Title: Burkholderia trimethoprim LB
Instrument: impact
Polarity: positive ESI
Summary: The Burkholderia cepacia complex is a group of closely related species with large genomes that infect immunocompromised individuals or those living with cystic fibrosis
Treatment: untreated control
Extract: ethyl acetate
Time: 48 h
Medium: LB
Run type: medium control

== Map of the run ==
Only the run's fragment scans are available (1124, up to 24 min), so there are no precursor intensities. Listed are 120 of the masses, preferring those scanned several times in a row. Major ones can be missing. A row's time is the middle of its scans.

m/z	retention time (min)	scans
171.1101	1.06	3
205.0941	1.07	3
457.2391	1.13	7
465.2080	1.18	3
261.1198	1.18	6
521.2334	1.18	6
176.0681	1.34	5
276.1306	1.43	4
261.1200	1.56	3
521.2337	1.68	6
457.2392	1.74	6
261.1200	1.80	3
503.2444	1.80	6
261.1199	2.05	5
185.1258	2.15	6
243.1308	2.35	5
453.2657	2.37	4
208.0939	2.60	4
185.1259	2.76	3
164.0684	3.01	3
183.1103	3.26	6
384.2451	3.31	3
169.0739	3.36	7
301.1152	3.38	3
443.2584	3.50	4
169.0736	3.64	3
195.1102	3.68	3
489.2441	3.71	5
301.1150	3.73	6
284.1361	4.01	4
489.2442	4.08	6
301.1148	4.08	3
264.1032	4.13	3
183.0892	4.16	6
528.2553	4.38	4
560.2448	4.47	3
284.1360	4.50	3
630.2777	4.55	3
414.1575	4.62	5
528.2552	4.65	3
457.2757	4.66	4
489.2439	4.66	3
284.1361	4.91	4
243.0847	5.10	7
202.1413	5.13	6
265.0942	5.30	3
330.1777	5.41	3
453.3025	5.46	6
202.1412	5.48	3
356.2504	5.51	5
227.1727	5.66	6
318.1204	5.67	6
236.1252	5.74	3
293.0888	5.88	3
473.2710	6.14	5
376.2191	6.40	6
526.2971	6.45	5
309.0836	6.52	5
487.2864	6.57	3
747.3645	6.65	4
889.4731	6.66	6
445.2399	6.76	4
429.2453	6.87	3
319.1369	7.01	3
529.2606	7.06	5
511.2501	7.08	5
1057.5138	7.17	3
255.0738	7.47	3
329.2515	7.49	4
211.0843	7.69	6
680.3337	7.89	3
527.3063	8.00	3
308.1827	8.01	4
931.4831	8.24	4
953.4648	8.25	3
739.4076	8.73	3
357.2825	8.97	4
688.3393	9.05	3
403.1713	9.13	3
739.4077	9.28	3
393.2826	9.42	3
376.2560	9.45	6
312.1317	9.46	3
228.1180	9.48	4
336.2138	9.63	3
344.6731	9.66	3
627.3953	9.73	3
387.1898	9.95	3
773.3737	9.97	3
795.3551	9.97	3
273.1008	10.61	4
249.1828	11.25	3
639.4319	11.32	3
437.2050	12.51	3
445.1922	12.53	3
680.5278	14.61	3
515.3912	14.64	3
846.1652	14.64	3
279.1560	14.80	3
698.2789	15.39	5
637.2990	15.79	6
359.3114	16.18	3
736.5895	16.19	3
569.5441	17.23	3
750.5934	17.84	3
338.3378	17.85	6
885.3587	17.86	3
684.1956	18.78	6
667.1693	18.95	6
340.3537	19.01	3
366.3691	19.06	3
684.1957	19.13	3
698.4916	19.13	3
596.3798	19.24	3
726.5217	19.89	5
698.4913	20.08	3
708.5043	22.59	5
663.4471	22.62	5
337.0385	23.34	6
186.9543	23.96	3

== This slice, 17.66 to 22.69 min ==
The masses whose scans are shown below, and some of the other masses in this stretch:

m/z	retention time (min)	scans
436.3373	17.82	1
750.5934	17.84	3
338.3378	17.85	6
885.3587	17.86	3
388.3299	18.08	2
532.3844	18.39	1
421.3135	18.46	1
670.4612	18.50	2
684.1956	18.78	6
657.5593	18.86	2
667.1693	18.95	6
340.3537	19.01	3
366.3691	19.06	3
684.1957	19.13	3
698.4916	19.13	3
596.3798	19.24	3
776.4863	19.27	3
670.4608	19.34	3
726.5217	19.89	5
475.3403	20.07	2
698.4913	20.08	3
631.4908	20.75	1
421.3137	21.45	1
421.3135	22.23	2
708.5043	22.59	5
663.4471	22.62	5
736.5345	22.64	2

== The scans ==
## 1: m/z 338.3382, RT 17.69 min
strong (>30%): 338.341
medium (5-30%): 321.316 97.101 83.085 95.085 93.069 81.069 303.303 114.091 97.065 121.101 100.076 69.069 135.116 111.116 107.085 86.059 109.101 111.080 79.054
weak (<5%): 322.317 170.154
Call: Ion C22H44NO+, likely [M+H]+ of C22H43NO; structure open. Confidence 0.93. Class: Fatty Acyls.
Annotated peaks: 338.341: C22H44NO+ (precursor); 321.316: C22H41O+ (NH3 lost); 303.303: C22H39+ (H2O + NH3 lost); 170.154: C10H20NO+; 135.116: C10H15+; 121.101: C9H13+; 114.091: C6H12NO+; 111.116: C8H15+; 111.080: C7H11O+; 109.101: C8H13+; 107.085: C8H11+; 100.076: C5H10NO+; 97.101: C7H13+; 97.065: C6H9O+; 95.085: C7H11+; 93.069: C7H9+; 83.085: C6H11+; 81.069: C6H9+; 79.054: C6H7+; 69.069: C5H9+

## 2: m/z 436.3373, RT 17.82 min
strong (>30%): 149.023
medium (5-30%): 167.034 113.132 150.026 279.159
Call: Ion C26H46NO4+, likely [M+NH4]+ of C26H42O4; structure open. Confidence 0.83. Class: Benzene and substituted derivatives.
Annotated peaks: 279.159: C16H23O4+; 167.034: C8H7O4+; 149.023: C8H5O3+; 113.132: C8H17+
Chance of each structure for C26H42O4 [M+NH4]+: 0.10 Dinonyl phthalate, CCCCCCCCCOC(=O)c1ccccc1C(=O)OCCCCCCCCC; 0.03 dinonan-2-yl benzene-1,3-dicarboxylate, CCCCCCCC(C)OC(=O)c1cccc(C(=O)OC(C)CCCCCCC)c1; 0.03 Di(2,6-dimethyl-4-heptyl) phthalate, CC(C)CC(CC(C)C)OC(=O)c1ccccc1C(=O)OC(CC(C)C)CC(C)C; 0.84 none of these

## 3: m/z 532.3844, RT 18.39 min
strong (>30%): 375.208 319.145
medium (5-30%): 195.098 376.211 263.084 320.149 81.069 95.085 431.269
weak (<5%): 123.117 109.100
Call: [M+NH4]+ of C32H51O3P; best candidate, uncertain: Irgafos 38, CCOP(Oc1c(C)cc(C(C)(C)C)cc1C(C)(C)C)Oc1c(C)cc(C(C)(C)C)cc1C(C)(C)C. Confidence 0.52. Class: Benzene and substituted derivatives.
Annotated peaks: 431.269: C26H40O3P+; 375.208: C22H32O3P+; 319.145: C18H24O3P+; 123.117: C9H15+; 109.100: C8H13+; 95.085: C7H11+; 81.069: C6H9+
Chance of each structure for C32H51O3P [M+NH4]+: 0.52 Irgafos 38, CCOP(Oc1c(C)cc(C(C)(C)C)cc1C(C)(C)C)Oc1c(C)cc(C(C)(C)C)cc1C(C)(C)C; 0.21 bis(2,6-ditert-butyl-4-methylphenyl) ethyl phosphite, CCOP(Oc1c(C(C)(C)C)cc(C)cc1C(C)(C)C)Oc1c(C(C)(C)C)cc(C)cc1C(C)(C)C; 0.27 none of these

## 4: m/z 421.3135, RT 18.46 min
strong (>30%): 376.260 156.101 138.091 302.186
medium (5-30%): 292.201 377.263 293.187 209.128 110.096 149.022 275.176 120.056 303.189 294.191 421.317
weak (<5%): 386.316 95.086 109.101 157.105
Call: Mass differences fit C2H7N to 376.260. Small ions: 110.096 C7H12N+. Candidate ion formulas, none certain: C23H41N4O3+, score 0.33.

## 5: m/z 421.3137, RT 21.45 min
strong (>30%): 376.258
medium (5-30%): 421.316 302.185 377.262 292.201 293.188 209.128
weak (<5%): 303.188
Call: Mass differences fit C2H7N to 376.258. Candidate ion formulas, none certain: C23H41N4O3+, score 0.29.

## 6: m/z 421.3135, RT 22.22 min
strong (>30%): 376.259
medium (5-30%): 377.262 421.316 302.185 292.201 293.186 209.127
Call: Mass differences fit C2H7N to 376.259. Candidate ion formulas, none certain: C23H41N4O3+, score 0.20.

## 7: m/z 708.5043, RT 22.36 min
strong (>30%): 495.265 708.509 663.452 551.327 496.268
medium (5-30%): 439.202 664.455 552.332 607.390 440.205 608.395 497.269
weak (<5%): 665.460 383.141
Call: Ion formula probably C37H73NO9P+. The selected precursor is its M+2 isotope peak.

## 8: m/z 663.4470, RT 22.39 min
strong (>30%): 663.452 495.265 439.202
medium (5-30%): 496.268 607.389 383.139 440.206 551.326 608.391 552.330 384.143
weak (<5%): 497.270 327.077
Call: Likely Tris(2,4-di-tert-butylphenyl)phosphate, CC(C)(C)c1ccc(OP(=O)(Oc2ccc(C(C)(C)C)cc2C(C)(C)C)Oc2ccc(C(C)(C)C)cc2C(C)(C)C)c(C(C)(C)C)c1 (C42H63O4P, [M+H]+). Confidence 0.84. Class: Organic phosphoric acids and derivatives.
Annotated peaks: 663.452: C42H64O4P+ (precursor); 607.389: C38H56O4P+ (C4H8 lost); 551.326: C34H48O4P+; 495.265: C30H40O4P+; 439.202: C26H32O4P+; 383.139: C22H24O4P+; 327.077: C18H16O4P+
Chance of each structure for C42H63O4P [M+H]+: 0.84 Tris(2,4-di-tert-butylphenyl)phosphate, CC(C)(C)c1ccc(OP(=O)(Oc2ccc(C(C)(C)C)cc2C(C)(C)C)Oc2ccc(C(C)(C)C)cc2C(C)(C)C)c(C(C)(C)C)c1; 0.16 none of these

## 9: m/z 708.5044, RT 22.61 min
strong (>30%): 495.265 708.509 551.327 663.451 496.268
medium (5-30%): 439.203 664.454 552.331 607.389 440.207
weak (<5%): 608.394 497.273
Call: Ion formula probably C37H73NO9P+. The selected precursor is its M+2 isotope peak.

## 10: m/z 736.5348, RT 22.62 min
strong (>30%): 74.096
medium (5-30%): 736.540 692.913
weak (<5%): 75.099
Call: Ion formula probably C51H71NNaO+. A better scan would help confirm this. Confidence 0.81.
Annotated peaks: 736.540: C51H71NNaO+ (precursor); 74.096: C4H12N+

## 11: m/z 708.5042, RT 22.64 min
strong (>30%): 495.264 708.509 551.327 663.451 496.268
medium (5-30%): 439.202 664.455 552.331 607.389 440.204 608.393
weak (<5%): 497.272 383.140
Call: Mass differences fit C2H7N to 663.451. Candidate ion formulas, none certain: C37H76NO7P2+, score 0.43.

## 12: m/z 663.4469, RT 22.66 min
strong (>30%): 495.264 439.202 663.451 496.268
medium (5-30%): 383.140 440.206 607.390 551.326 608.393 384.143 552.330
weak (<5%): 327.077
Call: Likely Tris(2,4-di-tert-butylphenyl)phosphate, CC(C)(C)c1ccc(OP(=O)(Oc2ccc(C(C)(C)C)cc2C(C)(C)C)Oc2ccc(C(C)(C)C)cc2C(C)(C)C)c(C(C)(C)C)c1 (C42H63O4P, [M+H]+). Confidence 0.84. Class: Organic phosphoric acids and derivatives.
Annotated peaks: 663.451: C42H64O4P+ (precursor); 607.390: C38H56O4P+ (C4H8 lost); 551.326: C34H48O4P+; 495.264: C30H40O4P+; 439.202: C26H32O4P+; 383.140: C22H24O4P+; 327.077: C18H16O4P+
Chance of each structure for C42H63O4P [M+H]+: 0.84 Tris(2,4-di-tert-butylphenyl)phosphate, CC(C)(C)c1ccc(OP(=O)(Oc2ccc(C(C)(C)C)cc2C(C)(C)C)Oc2ccc(C(C)(C)C)cc2C(C)(C)C)c(C(C)(C)C)c1; 0.16 none of these

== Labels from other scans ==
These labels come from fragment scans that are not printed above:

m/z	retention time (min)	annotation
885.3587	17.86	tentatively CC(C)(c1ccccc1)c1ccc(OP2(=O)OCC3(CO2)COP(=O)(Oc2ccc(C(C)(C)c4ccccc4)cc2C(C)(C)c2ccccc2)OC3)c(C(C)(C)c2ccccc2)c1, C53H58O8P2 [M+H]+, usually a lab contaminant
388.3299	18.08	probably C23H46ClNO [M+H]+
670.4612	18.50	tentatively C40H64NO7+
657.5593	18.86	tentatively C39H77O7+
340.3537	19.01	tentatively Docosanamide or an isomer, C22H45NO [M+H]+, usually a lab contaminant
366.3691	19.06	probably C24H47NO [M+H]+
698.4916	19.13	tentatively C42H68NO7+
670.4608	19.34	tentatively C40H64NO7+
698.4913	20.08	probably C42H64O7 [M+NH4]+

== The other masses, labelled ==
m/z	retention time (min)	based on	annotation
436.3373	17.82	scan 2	probably C26H42O4 [M+NH4]+
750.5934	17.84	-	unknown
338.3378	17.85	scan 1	probably C22H43NO [M+H]+
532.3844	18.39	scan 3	tentatively Irgafos 38, C32H51O3P [M+NH4]+, usually a lab contaminant
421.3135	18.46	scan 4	unknown
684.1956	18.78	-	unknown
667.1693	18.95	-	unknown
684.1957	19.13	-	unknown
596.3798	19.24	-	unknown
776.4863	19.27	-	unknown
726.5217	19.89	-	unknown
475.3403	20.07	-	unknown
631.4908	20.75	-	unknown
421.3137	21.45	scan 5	unknown
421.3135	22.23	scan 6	unknown
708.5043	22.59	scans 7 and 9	perhaps an isotope peak of C37H73NO9P+
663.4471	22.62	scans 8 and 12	likely Tris(2,4-di-tert-butylphenyl)phosphate, C42H63O4P [M+H]+, usually a lab contaminant
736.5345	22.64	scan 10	tentatively C51H71NNaO+